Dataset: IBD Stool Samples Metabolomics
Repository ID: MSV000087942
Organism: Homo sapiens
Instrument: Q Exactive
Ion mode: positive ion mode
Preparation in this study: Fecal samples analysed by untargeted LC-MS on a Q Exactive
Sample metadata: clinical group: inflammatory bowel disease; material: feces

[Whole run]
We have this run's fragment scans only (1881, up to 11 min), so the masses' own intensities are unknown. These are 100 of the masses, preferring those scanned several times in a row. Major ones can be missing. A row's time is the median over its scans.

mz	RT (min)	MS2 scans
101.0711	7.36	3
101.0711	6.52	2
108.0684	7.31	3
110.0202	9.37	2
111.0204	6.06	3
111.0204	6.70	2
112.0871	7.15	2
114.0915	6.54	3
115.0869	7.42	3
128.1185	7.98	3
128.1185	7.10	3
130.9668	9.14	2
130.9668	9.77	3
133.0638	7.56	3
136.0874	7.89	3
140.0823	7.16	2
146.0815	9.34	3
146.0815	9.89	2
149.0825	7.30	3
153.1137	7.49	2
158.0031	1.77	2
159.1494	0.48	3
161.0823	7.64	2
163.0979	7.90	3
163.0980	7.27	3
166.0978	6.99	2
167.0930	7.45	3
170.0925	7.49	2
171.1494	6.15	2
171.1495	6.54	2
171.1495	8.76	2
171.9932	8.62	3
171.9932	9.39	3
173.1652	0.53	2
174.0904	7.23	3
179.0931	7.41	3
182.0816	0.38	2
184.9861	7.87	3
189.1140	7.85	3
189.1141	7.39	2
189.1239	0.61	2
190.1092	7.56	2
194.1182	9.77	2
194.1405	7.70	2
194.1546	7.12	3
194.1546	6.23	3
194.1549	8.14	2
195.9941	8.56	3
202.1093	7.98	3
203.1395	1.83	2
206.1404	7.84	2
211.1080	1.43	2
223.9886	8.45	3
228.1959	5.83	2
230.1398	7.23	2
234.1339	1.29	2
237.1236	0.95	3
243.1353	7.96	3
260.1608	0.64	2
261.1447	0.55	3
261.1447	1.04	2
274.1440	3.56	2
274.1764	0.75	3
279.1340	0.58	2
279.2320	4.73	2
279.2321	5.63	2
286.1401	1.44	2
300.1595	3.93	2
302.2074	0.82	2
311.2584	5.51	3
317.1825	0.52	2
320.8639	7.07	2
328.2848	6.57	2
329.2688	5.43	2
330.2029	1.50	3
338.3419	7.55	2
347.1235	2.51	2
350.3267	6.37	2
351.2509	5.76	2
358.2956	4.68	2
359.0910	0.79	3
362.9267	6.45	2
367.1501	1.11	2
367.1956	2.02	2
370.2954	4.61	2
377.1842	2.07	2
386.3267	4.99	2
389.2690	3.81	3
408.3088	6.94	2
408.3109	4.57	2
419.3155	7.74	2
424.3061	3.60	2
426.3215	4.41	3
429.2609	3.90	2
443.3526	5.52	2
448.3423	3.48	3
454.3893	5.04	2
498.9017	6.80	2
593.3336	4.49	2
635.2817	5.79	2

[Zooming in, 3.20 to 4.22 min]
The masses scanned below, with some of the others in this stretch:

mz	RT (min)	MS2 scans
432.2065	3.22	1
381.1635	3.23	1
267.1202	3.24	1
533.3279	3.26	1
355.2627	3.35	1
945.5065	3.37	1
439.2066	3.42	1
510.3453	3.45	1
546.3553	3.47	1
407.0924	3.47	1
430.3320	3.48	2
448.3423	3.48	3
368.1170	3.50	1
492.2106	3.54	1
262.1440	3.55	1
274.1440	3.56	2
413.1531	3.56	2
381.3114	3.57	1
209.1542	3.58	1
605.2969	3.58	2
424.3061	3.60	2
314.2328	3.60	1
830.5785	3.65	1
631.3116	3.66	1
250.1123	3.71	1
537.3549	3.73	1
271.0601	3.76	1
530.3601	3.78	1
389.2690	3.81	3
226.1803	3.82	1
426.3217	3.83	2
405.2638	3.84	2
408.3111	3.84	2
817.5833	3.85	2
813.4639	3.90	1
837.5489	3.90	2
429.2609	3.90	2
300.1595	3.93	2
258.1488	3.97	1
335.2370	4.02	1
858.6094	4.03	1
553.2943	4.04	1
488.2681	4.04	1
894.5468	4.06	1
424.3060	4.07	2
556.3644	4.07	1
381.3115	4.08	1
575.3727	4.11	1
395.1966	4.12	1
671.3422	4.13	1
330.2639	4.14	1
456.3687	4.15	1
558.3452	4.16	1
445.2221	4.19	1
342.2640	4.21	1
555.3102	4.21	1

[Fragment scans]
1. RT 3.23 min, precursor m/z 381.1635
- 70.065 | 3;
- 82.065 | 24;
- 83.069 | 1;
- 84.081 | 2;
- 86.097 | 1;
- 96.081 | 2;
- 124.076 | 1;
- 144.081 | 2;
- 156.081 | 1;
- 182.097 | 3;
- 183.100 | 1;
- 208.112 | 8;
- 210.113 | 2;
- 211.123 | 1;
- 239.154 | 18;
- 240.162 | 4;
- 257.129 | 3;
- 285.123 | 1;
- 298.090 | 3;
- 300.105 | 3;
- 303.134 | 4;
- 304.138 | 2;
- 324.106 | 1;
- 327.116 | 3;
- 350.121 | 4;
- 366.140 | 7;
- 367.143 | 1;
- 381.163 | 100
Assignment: Losses from the precursor: CH5N to 350.121. Ranked ion formulas (unconfirmed): C22H25N2O2S+, score 0.60. The first would be C22H24N2O2S as [M+H]+. If C22H25N2O2S+: fragments: 350.121 C21H20NO2S+, 327.116 C18H19N2O2S+, 324.106 C19H18NO2S+, 300.105 C17H18NO2S+, 298.090 C17H16NO2S+, 257.129 C15H17N2O2+, 239.154 C16H19N2+, 211.123 C14H15N2+, 208.112 C15H14N+, 182.097 C13H12N+, 156.081 C11H10N+, 144.081 C10H10N+, 124.076 C7H10NO+, 96.081 C6H10N+, 86.097 C5H12N+, 84.081 C5H10N+, 82.065 C5H8N+, 70.065 C4H8N+. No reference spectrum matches.

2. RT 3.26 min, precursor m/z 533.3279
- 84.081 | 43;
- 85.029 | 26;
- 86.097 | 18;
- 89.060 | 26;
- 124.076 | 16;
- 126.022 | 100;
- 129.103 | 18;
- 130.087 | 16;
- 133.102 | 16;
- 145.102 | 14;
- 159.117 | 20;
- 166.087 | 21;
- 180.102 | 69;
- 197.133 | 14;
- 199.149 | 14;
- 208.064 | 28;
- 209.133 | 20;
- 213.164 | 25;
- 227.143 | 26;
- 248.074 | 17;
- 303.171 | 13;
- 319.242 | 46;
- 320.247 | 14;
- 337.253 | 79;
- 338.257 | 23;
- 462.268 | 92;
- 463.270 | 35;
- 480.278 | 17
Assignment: [M+NH4]+ of C26H45NO7S; a weak lead is Taurocholic acid, CC(CCC(=O)NCCS(=O)(=O)O)C1CCC2C3C(O)CC4CC(O)CCC4(C)C3CC(O)C12C or something close to it. Likely class: Steroids and steroid derivatives.
Peaks:
  m/z 84.081 C5H10N+
  m/z 85.029 C4H5O2+
  m/z 86.097 C5H12N+
  m/z 124.076 C7H10NO+
  m/z 126.022 C2H8NO3S+
  m/z 129.103 C6H13N2O+
  m/z 130.087 C6H12NO2+
  m/z 133.102 C10H13+
  m/z 145.102 C11H13+
  m/z 159.117 C12H15+
  m/z 166.087 C9H12NO2+
  m/z 180.102 C10H14NO2+
  m/z 197.133 C15H17+
  m/z 199.149 C15H19+
  m/z 208.064 C7H14NO4S+
  m/z 213.164 C16H21+
  m/z 227.143 C16H19O+
  m/z 248.074 C13H14NO2S+
  m/z 462.268 C26H40NO4S+
  m/z 480.278 C26H42NO5S+ loss of 2 H2O + NH3

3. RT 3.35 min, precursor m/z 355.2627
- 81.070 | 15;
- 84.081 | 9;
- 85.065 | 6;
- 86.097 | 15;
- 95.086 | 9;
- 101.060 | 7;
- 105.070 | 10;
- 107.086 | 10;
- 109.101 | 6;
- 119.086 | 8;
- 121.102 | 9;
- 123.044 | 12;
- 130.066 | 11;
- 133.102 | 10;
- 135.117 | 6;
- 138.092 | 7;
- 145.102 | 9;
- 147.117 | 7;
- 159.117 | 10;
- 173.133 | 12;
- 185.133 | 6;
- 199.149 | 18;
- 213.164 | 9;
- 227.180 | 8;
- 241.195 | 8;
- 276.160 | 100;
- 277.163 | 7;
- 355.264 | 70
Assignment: Small ions: 173.133 C13H17+, 159.117 C12H15+, 147.117 C11H15+, 145.102 C11H13+, 138.092 C8H12NO+, 135.117 C10H15+, 133.102 C10H13+, 130.066 C9H8N+, 123.044 C7H7O2+, 121.102 C9H13+, 119.086 C9H11+, 109.101 C8H13+, 107.086 C8H11+, 105.070 C8H9+, 101.060 C5H9O2+, 95.086 C7H11+, 86.097 C5H12N+, 85.065 C5H9O+, 84.081 C5H10N+, 81.070 C6H9+. Possible markers: 86.097 (leucine or isoleucine immonium). Formula: undetermined. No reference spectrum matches.

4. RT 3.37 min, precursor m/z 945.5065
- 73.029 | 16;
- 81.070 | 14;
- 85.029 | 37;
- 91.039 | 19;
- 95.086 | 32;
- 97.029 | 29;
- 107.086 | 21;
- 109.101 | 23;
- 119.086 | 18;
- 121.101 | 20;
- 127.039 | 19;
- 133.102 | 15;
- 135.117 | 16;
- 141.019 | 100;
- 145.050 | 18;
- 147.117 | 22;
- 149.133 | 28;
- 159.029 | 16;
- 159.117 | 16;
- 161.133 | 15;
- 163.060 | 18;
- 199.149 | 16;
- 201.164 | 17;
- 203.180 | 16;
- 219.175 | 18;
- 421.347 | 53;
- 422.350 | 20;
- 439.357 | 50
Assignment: C47H77O19+; most likely C47H76O19 as [M+H]+. No structure assigned.
Peaks:
  m/z 73.029 C3H5O2+
  m/z 81.070 C6H9+
  m/z 85.029 C4H5O2+
  m/z 91.039 C3H7O3+
  m/z 95.086 C7H11+
  m/z 97.029 C5H5O2+
  m/z 107.086 C8H11+
  m/z 109.101 C8H13+
  m/z 119.086 C9H11+
  m/z 121.101 C9H13+
  m/z 127.039 C6H7O3+
  m/z 133.102 C10H13+
  m/z 135.117 C10H15+
  m/z 141.019 C6H5O4+
  m/z 145.050 C6H9O4+
  m/z 147.117 C11H15+
  m/z 149.133 C11H17+
  m/z 159.029 C6H7O5+
  m/z 159.117 C12H15+
  m/z 161.133 C12H17+
  m/z 163.060 C6H11O5+
  m/z 199.149 C15H19+
  m/z 201.164 C15H21+
  m/z 203.180 C15H23+
  m/z 219.175 C15H23O+
  m/z 421.347 C30H45O+
  m/z 439.357 C30H47O2+
Candidates for C47H76O19 [M+H]+, with the chance of each:
  Kudzusaponin SA2, CC1(C)CC2C3=CCC4C5(C)CCC(OC6OC(C(=O)O)C(O)C(O)C6OC6OC(CO)C(O)C(O)C6O)C(C)(CO)C5CCC4(C)C3(C)CCC2(C)C(OC2OCC(O)C(O)C2O)C1O (0.15)
  not listed (0.85)

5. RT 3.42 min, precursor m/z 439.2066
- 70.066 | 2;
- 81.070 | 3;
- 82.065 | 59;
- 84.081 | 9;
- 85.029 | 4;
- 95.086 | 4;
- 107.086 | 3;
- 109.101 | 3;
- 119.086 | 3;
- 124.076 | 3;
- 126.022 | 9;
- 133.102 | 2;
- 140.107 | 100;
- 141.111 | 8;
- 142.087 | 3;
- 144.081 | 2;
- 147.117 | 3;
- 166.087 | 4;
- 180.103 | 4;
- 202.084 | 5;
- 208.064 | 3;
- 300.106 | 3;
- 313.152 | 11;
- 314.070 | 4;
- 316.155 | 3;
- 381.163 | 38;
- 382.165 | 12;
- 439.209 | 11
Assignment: Small ions: 140.107 C8H14NO+, 84.081 C5H10N+, 82.065 C5H8N+. Formula: undetermined. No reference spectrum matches.

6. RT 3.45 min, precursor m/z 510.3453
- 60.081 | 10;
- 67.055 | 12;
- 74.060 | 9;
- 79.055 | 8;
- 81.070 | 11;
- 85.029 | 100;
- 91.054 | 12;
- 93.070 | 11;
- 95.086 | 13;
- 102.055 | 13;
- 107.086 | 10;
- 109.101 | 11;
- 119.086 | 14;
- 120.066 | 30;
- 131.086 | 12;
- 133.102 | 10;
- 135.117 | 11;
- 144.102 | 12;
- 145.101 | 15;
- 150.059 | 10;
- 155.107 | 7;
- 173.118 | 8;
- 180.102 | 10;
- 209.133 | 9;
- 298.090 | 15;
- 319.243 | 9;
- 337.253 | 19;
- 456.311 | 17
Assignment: Likely Thr-CA, CC(O)C(NC(=O)CCC(C)C1CCC2C3C(O)CC4CC(O)CCC4(C)C3CC(O)C12C)C(=O)O or a close isomer (C28H47NO7, [M+H]+).
Peaks:
  m/z 60.081 C3H10N+
  m/z 67.055 C5H7+
  m/z 74.060 C3H8NO+
  m/z 79.055 C6H7+
  m/z 81.070 C6H9+
  m/z 85.029 C4H5O2+
  m/z 91.054 C7H7+
  m/z 93.070 C7H9+
  m/z 95.086 C7H11+
  m/z 102.055 C4H8NO2+
  m/z 107.086 C8H11+
  m/z 109.101 C8H13+
  m/z 119.086 C9H11+
  m/z 120.066 C4H10NO3+
  m/z 131.086 C10H11+
  m/z 133.102 C10H13+
  m/z 135.117 C10H15+
  m/z 144.102 C7H14NO2+
  m/z 145.101 C11H13+
  m/z 155.107 C9H15O2+
  m/z 173.118 C9H17O3+
  m/z 180.102 C10H14NO2+
  m/z 209.133 C16H17+
  m/z 456.311 C28H42NO4+ loss of 3 H2O

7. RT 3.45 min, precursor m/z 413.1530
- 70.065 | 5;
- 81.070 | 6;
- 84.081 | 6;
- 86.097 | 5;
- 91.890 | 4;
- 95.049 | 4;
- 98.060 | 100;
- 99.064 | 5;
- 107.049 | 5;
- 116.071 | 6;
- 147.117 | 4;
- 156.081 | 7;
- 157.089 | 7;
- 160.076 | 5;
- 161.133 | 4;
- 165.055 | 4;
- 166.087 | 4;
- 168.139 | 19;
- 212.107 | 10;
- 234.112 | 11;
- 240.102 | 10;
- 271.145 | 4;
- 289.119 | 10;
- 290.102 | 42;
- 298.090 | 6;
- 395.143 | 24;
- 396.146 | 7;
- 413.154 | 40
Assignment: Losses from the precursor: H2O to 395.143. Small ions: 168.139 C10H18NO+, 156.081 C11H10N+, 116.071 C5H10NO2+, 98.060 C5H8NO+, 86.097 C5H12N+, 84.081 C5H10N+, 81.070 C6H9+. Ranked ion formulas (unconfirmed): C16H26N2NaO9+, score 0.09. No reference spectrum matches.

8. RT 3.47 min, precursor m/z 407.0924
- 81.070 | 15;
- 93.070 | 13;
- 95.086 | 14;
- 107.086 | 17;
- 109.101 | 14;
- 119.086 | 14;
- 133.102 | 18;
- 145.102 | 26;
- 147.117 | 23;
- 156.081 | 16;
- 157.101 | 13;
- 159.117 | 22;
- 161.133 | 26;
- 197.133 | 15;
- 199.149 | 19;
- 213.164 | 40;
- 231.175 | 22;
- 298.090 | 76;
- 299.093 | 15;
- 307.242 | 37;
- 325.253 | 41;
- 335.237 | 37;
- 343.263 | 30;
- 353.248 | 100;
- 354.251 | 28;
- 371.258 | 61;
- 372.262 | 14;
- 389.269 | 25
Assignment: Small ions: 161.133 C12H17+, 159.117 C12H15+, 157.101 C12H13+, 156.081 C11H10N+, 147.117 C11H15+, 145.102 C11H13+, 133.102 C10H13+, 119.086 C9H11+, 109.101 C8H13+, 107.086 C8H11+, 95.086 C7H11+, 93.070 C7H9+, 81.070 C6H9+. Formula: undetermined. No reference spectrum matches.

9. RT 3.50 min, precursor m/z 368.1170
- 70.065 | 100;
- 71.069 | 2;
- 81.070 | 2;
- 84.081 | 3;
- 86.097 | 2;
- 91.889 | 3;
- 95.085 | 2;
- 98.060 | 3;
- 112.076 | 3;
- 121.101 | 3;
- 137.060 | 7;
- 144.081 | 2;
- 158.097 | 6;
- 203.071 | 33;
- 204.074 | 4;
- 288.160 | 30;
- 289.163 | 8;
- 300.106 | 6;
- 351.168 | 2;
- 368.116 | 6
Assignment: C17H22NO6S+; most likely C17H21NO6S as [M+H]+. No structure assigned. This scan alone may not settle the call.
Peaks:
  m/z 70.065 C4H8N+
  m/z 137.060 C8H9O2+
  m/z 158.097 C11H12N+
  m/z 203.071 C12H11O3+ loss of C5H11NO3S
  m/z 288.160 C17H22NO3+ loss of SO3
  m/z 368.116 C17H22NO6S+ (precursor)
Candidates for C17H21NO6S [M+H]+, with the chance of each:
  COc1cc(C=CC=CC(=O)N2CCCCC2)ccc1OS(=O)(=O)O (in silico) (0.17)
  not listed (0.83)

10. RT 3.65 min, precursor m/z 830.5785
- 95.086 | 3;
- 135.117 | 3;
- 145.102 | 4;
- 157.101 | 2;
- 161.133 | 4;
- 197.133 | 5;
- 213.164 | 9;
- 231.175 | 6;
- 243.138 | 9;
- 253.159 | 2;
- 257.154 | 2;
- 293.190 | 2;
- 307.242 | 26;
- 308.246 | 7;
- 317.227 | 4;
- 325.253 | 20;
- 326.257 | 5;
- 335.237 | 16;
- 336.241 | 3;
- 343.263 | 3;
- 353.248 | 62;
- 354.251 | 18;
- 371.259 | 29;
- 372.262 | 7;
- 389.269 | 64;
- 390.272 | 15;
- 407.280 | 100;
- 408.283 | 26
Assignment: Tentatively 3-alpha-7-beta-12-keto, CC(CCC(=O)O)C1CCC2C3C(O)CC4CC(O)CCC4(C)C3CC(=O)C12C (C24H38O5, [2M+NH4]+). Likely class: Steroids and steroid derivatives. Another ion of the same compound would help confirm this.
Peaks:
  m/z 197.133 C15H17+
  m/z 213.164 C16H21+
  m/z 231.175 C16H23O+
  m/z 243.138 C16H19O2+
  m/z 307.242 C23H31+
  m/z 325.253 C23H33O+
  m/z 335.237 C24H31O+
  m/z 353.248 C24H33O2+
  m/z 371.259 C24H35O3+
  m/z 389.269 C24H37O4+
  m/z 407.280 C24H39O5+

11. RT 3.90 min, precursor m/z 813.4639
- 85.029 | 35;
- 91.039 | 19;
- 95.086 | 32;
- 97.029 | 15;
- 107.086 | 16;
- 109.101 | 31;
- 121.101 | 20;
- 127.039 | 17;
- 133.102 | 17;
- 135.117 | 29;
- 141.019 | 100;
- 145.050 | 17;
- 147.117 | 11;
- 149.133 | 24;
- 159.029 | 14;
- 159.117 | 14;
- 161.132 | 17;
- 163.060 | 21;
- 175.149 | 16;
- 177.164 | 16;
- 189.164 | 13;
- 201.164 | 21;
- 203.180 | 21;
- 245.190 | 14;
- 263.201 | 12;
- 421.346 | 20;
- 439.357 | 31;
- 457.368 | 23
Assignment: [M+H]+ of C42H68O15; a weak lead is Kudzusaponin SA1, CC1(C)CC2C3=CCC4C5(C)CCC(OC6OC(C(=O)O)C(O)C(O)C6OC6OC(CO)C(O)C(O)C6O)C(C)(CO)C5CCC4(C)C3(C)CCC2(C)C(O)C1O or something close to it.
Peaks:
  m/z 85.029 C4H5O2+
  m/z 91.039 C3H7O3+
  m/z 95.086 C7H11+
  m/z 97.029 C5H5O2+
  m/z 107.086 C8H11+
  m/z 109.101 C8H13+
  m/z 121.101 C9H13+
  m/z 127.039 C6H7O3+
  m/z 133.102 C10H13+
  m/z 135.117 C10H15+
  m/z 141.019 C6H5O4+
  m/z 145.050 C6H9O4+
  m/z 147.117 C11H15+
  m/z 149.133 C11H17+
  m/z 159.029 C6H7O5+
  m/z 159.117 C12H15+
  m/z 161.132 C12H17+
  m/z 163.060 C6H11O5+
  m/z 175.149 C13H19+
  m/z 177.164 C13H21+
  m/z 189.164 C14H21+
  m/z 201.164 C15H21+
  m/z 203.180 C15H23+
  m/z 245.190 C17H25O+
  m/z 263.201 C17H27O2+
  m/z 421.346 C30H45O+
  m/z 439.357 C30H47O2+
  m/z 457.368 C30H49O3+
Candidates for C42H68O15 [M+H]+, with the chance of each:
  Kudzusaponin SA1, CC1(C)CC2C3=CCC4C5(C)CCC(OC6OC(C(=O)O)C(O)C(O)C6OC6OC(CO)C(O)C(O)C6O)C(C)(CO)C5CCC4(C)C3(C)CCC2(C)C(O)C1O (0.09)
  CC1(CO)CCC2(CO)C(O)CC3(C)C(=CCC4C5(C)CCC(OC6OC(C(=O)O)C(O)C(OC7OC(CO)C(O)C(O)C7O)C6O)C(C)(C)C5CCC43C)C2C1 (0.05)
  not listed (0.86)

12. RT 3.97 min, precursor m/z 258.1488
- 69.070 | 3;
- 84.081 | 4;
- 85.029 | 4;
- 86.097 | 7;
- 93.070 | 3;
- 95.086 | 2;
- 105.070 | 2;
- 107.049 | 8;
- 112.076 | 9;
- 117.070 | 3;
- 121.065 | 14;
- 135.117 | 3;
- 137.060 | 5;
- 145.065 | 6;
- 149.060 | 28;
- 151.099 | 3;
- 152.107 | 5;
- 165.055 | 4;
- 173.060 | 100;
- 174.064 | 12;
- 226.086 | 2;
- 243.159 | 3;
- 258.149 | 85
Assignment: The ion is C16H20NO2+. Likely class: Piperidines.
Peaks:
  m/z 84.081 C5H10N+ loss of C11H10O2
  m/z 86.097 C5H12N+ loss of C11H8O2
  m/z 107.049 C7H7O+ loss of C9H13NO
  m/z 112.076 C6H10NO+ loss of C10H10O
  m/z 121.065 C8H9O+ loss of C8H11NO
  m/z 137.060 C8H9O2+ loss of C8H11N
  m/z 145.065 C10H9O+ loss of C6H11NO
  m/z 149.060 C9H9O2+ loss of C7H11N
  m/z 152.107 C9H14NO+ loss of C7H6O
  m/z 173.060 C11H9O2+ loss of C5H11N
  m/z 258.149 C16H20NO2+ (precursor)

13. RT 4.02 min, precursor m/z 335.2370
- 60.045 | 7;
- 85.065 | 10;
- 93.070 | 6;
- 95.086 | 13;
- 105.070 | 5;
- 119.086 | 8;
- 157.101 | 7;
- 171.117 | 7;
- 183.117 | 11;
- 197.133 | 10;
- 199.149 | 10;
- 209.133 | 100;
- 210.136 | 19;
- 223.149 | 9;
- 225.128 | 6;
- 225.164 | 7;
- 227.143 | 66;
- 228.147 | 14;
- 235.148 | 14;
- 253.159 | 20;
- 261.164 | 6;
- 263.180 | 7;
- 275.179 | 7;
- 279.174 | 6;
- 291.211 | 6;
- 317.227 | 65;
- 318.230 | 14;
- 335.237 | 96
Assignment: Ion formula probably C24H31O+. Possibly formed in the source.
Peaks:
  m/z 85.065 C5H9O+
  m/z 93.070 C7H9+
  m/z 95.086 C7H11+
  m/z 105.070 C8H9+
  m/z 119.086 C9H11+
  m/z 157.101 C12H13+ loss of C12H18O
  m/z 171.117 C13H15+ loss of C11H16O
  m/z 183.117 C14H15+ loss of C10H16O
  m/z 197.133 C15H17+ loss of C9H14O
  m/z 199.149 C15H19+ loss of C9H12O
  m/z 209.133 C16H17+ loss of C8H14O
  m/z 223.149 C17H19+ loss of C7H12O
  m/z 225.128 C16H17O+ loss of C8H14
  m/z 225.164 C17H21+ loss of C7H10O
  m/z 227.143 C16H19O+ loss of C8H12
  m/z 235.148 C18H19+ loss of C6H12O
  m/z 253.159 C18H21O+ loss of C6H10
  m/z 261.164 C20H21+ loss of C4H10O
  m/z 263.180 C20H23+ loss of C4H8O
  m/z 275.179 C21H23+ loss of C3H8O
  m/z 279.174 C20H23O+ loss of C4H8
  m/z 291.211 C22H27+ loss of C2H4O
  m/z 317.227 C24H29+ loss of H2O
  m/z 335.237 C24H31O+ (precursor)

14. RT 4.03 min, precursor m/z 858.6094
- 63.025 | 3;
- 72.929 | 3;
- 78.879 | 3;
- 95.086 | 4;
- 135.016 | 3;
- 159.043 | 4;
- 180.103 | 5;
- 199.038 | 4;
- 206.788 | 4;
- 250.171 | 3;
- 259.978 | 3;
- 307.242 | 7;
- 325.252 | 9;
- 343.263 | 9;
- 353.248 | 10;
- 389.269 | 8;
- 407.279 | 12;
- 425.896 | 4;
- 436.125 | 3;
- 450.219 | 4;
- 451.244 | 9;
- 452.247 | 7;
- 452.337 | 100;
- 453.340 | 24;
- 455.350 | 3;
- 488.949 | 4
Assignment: The ion is C50H84NO10+. Another ion of the same compound would help confirm this.
Peaks:
  m/z 180.103 C10H14NO2+
  m/z 307.242 C23H31+
  m/z 325.252 C23H33O+
  m/z 343.263 C23H35O2+
  m/z 353.248 C24H33O2+
  m/z 389.269 C24H37O4+
  m/z 407.279 C24H39O5+
  m/z 451.244 C35H31+
  m/z 452.337 C26H46NO5+

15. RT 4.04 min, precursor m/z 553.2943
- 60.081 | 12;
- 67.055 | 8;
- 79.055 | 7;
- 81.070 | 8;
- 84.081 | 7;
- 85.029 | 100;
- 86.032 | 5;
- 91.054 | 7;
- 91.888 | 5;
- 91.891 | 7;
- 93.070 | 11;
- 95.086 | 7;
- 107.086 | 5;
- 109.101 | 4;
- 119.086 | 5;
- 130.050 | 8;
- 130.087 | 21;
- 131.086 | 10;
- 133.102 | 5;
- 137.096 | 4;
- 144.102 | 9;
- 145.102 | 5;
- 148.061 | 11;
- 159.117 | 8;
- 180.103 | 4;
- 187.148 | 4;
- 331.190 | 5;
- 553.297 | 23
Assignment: Small ions: 159.117 C12H15+, 148.061 C5H10NO4+, 144.102 C7H14NO2+, 133.102 C10H13+, 131.086 C10H11+, 130.087 C6H12NO2+, 130.050 C5H8NO3+, 95.086 C7H11+, 93.070 C7H9+, 91.054 C7H7+, 85.029 C4H5O2+, 84.081 C5H10N+, 81.070 C6H9+, 79.055 C6H7+, 67.055 C5H7+, 60.081 C3H10N+. Possible markers: 85.029 (the acylcarnitine marker). Ranked ion formulas (unconfirmed): C28H45N2O7S+, score 0.45. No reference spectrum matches.

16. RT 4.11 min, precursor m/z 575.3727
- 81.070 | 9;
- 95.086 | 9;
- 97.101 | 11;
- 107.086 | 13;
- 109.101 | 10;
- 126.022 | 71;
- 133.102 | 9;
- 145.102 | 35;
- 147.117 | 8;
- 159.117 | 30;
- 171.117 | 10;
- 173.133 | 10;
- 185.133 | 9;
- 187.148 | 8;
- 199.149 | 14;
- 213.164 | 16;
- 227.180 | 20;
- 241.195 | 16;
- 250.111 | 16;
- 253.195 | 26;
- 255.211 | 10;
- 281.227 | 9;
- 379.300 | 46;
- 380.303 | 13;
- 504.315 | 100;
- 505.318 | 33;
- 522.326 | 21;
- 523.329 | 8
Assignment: [M+NH4]+ of C29H51NO7S; a weak lead is CC(CCCC(C)C1CCC2C3C(O)CC4CC(O)CCC4(C)C3CC(O)C12C)C(=O)NCCS(=O)(=O)O or something close to it.
Peaks:
  m/z 81.070 C6H9+
  m/z 95.086 C7H11+
  m/z 97.101 C7H13+
  m/z 107.086 C8H11+
  m/z 109.101 C8H13+
  m/z 126.022 C2H8NO3S+
  m/z 133.102 C10H13+
  m/z 145.102 C11H13+
  m/z 147.117 C11H15+
  m/z 159.117 C12H15+
  m/z 171.117 C13H15+
  m/z 173.133 C13H17+
  m/z 185.133 C14H17+
  m/z 187.148 C14H19+
  m/z 199.149 C15H19+
  m/z 213.164 C16H21+
  m/z 227.180 C17H23+
  m/z 241.195 C18H25+
  m/z 250.111 C10H20NO4S+
  m/z 253.195 C19H25+
  m/z 255.211 C19H27+
  m/z 281.227 C21H29+
  m/z 504.315 C29H46NO4S+
  m/z 522.326 C29H48NO5S+ loss of 2 H2O + NH3
Candidates for C29H51NO7S [M+NH4]+, with the chance of each:
  CC(CCCC(C)C1CCC2C3C(O)CC4CC(O)CCC4(C)C3CC(O)C12C)C(=O)NCCS(=O)(=O)O (0.27)
  CC(CCCC(C)C1CCC2C3C(O)CC4CC(O)CC(O)C4(C)C3CCC12C)C(=O)NCCS(=O)(=O)O (0.03)
  not listed (0.70)

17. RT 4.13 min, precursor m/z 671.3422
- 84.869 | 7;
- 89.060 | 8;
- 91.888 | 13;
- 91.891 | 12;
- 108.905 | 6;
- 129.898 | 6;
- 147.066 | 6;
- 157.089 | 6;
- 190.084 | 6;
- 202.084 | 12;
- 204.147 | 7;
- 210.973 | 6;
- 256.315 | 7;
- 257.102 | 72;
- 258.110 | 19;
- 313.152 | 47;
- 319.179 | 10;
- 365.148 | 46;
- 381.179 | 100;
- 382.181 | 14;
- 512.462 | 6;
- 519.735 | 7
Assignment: Small ions: 147.066 C6H11O4+, 89.060 C4H9O2+. Formula: undetermined. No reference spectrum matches.

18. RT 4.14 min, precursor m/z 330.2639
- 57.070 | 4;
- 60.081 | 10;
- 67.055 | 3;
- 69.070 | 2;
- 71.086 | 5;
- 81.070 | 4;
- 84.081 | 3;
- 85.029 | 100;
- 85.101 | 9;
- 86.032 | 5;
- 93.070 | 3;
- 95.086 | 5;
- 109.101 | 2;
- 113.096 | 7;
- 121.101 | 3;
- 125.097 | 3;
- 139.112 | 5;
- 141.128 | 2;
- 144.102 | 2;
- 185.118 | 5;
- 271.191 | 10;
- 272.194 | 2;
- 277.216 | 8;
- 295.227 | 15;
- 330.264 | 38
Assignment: acylcarnitine; CAR 11:0; C18H35NO4; [M+H]+.
Peaks:
  m/z 60.081 C3H10N+
  m/z 71.086 C5H11+
  m/z 85.029 C4H5O2+
  m/z 85.101 C6H13+
  m/z 95.086 C7H11+
  m/z 113.096 C7H13O+
  m/z 139.112 C9H15O+ loss of C9H21NO3
  m/z 185.118 C10H17O3+ loss of C8H19NO
  m/z 271.191 C15H27O4+ loss of C3H9N
  m/z 277.216 C18H29O2+ loss of 2 H2O + NH3
  m/z 295.227 C18H31O3+ loss of H2O + NH3
  m/z 330.264 C18H36NO4+ (precursor)

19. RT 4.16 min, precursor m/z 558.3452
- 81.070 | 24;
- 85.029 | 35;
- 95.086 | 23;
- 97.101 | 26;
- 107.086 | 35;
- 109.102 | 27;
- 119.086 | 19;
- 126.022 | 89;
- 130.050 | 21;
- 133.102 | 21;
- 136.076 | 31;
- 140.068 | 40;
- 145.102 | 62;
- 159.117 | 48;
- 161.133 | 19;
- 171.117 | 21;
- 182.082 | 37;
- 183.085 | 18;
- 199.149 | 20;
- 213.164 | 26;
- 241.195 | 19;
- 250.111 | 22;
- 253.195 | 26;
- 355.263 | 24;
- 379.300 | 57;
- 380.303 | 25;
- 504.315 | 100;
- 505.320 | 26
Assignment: Elutes with scan 16, and the two masses fit one molecule, C29H51NO7S, as [M+NH4]+ there and [M+H]+ here. The ion is then C29H52NO7S+.
Peaks:
  m/z 81.070 C6H9+
  m/z 85.029 C4H5O2+
  m/z 95.086 C7H11+
  m/z 97.101 C7H13+
  m/z 107.086 C8H11+
  m/z 109.102 C8H13+
  m/z 119.086 C9H11+
  m/z 126.022 C2H8NO3S+
  m/z 130.050 C5H8NO3+
  m/z 133.102 C10H13+
  m/z 136.076 C8H10NO+
  m/z 145.102 C11H13+
  m/z 159.117 C12H15+
  m/z 161.133 C12H17+
  m/z 171.117 C13H15+
  m/z 182.082 C9H12NO3+
  m/z 199.149 C15H19+
  m/z 213.164 C16H21+
  m/z 241.195 C18H25+
  m/z 250.111 C10H20NO4S+
  m/z 253.195 C19H25+
  m/z 379.300 C27H39O+
  m/z 504.315 C29H46NO4S+ loss of 3 H2O

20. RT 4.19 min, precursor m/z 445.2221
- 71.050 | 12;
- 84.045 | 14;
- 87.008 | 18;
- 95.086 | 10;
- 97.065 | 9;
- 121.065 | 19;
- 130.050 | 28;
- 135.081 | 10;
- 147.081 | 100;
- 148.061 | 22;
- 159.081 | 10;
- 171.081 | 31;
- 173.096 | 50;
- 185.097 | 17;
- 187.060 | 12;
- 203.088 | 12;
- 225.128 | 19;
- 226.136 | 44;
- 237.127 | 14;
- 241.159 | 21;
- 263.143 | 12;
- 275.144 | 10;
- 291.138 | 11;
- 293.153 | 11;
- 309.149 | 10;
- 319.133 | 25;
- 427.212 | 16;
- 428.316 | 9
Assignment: C25H33O7+; most likely C25H32O7 as [M+H]+. No structure assigned. Likely class: Steroids and steroid derivatives.
Peaks:
  m/z 71.050 C4H7O+
  m/z 87.008 C3H3O3+
  m/z 95.086 C7H11+
  m/z 97.065 C6H9O+
  m/z 121.065 C8H9O+
  m/z 135.081 C9H11O+
  m/z 147.081 C10H11O+
  m/z 159.081 C11H11O+
  m/z 171.081 C12H11O+
  m/z 173.096 C12H13O+
  m/z 185.097 C13H13O+
  m/z 187.060 C8H11O5+
  m/z 225.128 C16H17O+
  m/z 226.136 C16H18O+•
  m/z 237.127 C17H17O+
  m/z 241.159 C17H21O+
  m/z 263.143 C19H19O+ loss of C6H14O6
  m/z 293.153 C20H21O2+ loss of C5H12O5
  m/z 309.149 C20H21O3+ loss of C5H12O4
  m/z 427.212 C25H31O6+ loss of H2O
Candidates for C25H32O7 [M+H]+, with the chance of each:
  CCCC1OC2CC3C4CCC5=CC(=O)C=CC5(C)C4C(O)CC3(C)C2(C(=O)C(=O)O)O1 (in silico) (0.14)
  CCC(=O)OCC(=O)C12OCOC1CC1C3CCC4=CC(=O)C=CC4(C)C3C(O)CC12C (0.04)
  CC1OCOC2(CCC3C4CCC5=CC(=O)C=CC5(C)C4C(O)CC32C)C(=O)COC1=O (0.04)
  not listed (0.78)

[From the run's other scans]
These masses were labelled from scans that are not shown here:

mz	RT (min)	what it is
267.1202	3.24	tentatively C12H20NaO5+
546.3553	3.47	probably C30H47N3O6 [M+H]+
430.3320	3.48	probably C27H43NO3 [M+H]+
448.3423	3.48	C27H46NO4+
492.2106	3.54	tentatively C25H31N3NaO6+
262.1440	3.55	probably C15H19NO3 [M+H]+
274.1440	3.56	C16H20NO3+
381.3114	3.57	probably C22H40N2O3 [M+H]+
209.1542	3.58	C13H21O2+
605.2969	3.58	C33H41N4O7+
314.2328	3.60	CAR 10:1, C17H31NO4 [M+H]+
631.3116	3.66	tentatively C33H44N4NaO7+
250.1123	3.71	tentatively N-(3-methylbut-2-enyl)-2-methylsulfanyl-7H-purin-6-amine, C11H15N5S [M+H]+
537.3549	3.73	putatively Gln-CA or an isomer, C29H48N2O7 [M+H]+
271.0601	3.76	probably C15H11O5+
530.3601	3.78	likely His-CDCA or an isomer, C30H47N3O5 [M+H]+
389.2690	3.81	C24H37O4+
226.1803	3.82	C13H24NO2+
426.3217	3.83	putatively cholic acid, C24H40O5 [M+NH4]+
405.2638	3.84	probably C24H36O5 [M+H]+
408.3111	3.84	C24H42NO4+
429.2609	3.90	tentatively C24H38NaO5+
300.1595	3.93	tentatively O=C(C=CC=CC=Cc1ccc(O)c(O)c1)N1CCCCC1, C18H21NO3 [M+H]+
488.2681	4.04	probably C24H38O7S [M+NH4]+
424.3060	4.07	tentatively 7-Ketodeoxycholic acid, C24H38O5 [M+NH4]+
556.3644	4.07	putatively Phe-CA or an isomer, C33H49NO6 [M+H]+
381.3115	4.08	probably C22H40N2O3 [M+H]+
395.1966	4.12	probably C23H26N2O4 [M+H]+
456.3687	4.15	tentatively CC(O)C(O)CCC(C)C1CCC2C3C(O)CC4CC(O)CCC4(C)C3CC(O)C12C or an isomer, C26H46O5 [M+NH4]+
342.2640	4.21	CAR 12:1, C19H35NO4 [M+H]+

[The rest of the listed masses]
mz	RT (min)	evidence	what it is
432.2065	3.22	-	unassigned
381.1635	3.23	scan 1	unassigned
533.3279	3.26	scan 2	tentatively Taurocholic acid or an isomer, C26H45NO7S [M+NH4]+
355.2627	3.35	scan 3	unassigned
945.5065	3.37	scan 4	probably C47H76O19 [M+H]+
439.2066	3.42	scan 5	unassigned
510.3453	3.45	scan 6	likely Thr-CA or an isomer, C28H47NO7 [M+H]+
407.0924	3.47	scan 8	unassigned
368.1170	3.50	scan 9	probably C17H21NO6S [M+H]+
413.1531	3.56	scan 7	unassigned
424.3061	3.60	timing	probably [M+NH4]+ of the molecule that gives 830.5785 (tentatively 3-alpha-7-beta-12-keto)
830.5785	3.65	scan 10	tentatively 3-alpha-7-beta-12-keto, C24H38O5 [2M+NH4]+
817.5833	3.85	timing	probably [2M+H]+ of the molecule that gives 426.3217 (putatively cholic acid)
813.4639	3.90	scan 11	tentatively Kudzusaponin SA1 or an isomer, C42H68O15 [M+H]+
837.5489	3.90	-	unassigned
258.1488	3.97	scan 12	C16H20NO2+
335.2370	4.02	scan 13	tentatively C24H31O+
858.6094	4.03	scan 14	probably C50H84NO10+
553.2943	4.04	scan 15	unassigned
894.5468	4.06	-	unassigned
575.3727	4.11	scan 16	tentatively CC(CCCC(C)C1CCC2C3C(O)CC4CC(O)CCC4(C)C3CC(O)C12C)C(=O)NCCS(=O)(=O)O or an isomer, C29H51NO7S [M+NH4]+
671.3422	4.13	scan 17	unassigned
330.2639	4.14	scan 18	CAR 11:0, C18H35NO4 [M+H]+
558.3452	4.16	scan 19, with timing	probably [M+H]+ of the molecule that gives 575.3727 (C29H51NO7S)
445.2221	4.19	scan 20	probably C25H32O7 [M+H]+
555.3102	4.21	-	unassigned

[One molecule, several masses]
- At 3.65 min, 2 masses probably come from one molecule, tentatively 3-alpha-7-beta-12-keto (C24H38O5): 830.5785 [2M+NH4]+ and 424.3061 [M+NH4]+.
- At 3.83 min, 2 masses probably come from one molecule, putatively cholic acid (C24H40O5): 426.3217 [M+NH4]+ and 817.5833 [2M+H]+.
- At 4.11 min, 2 masses probably come from one molecule, tentatively CC(CCCC(C)C1CCC2C3C(O)CC4CC(O)CCC4(C)C3CC(O)C12C)C(=O)NCCS(=O)(=O)O or an isomer (C29H51NO7S): 575.3727 [M+NH4]+ and 558.3452 [M+H]+.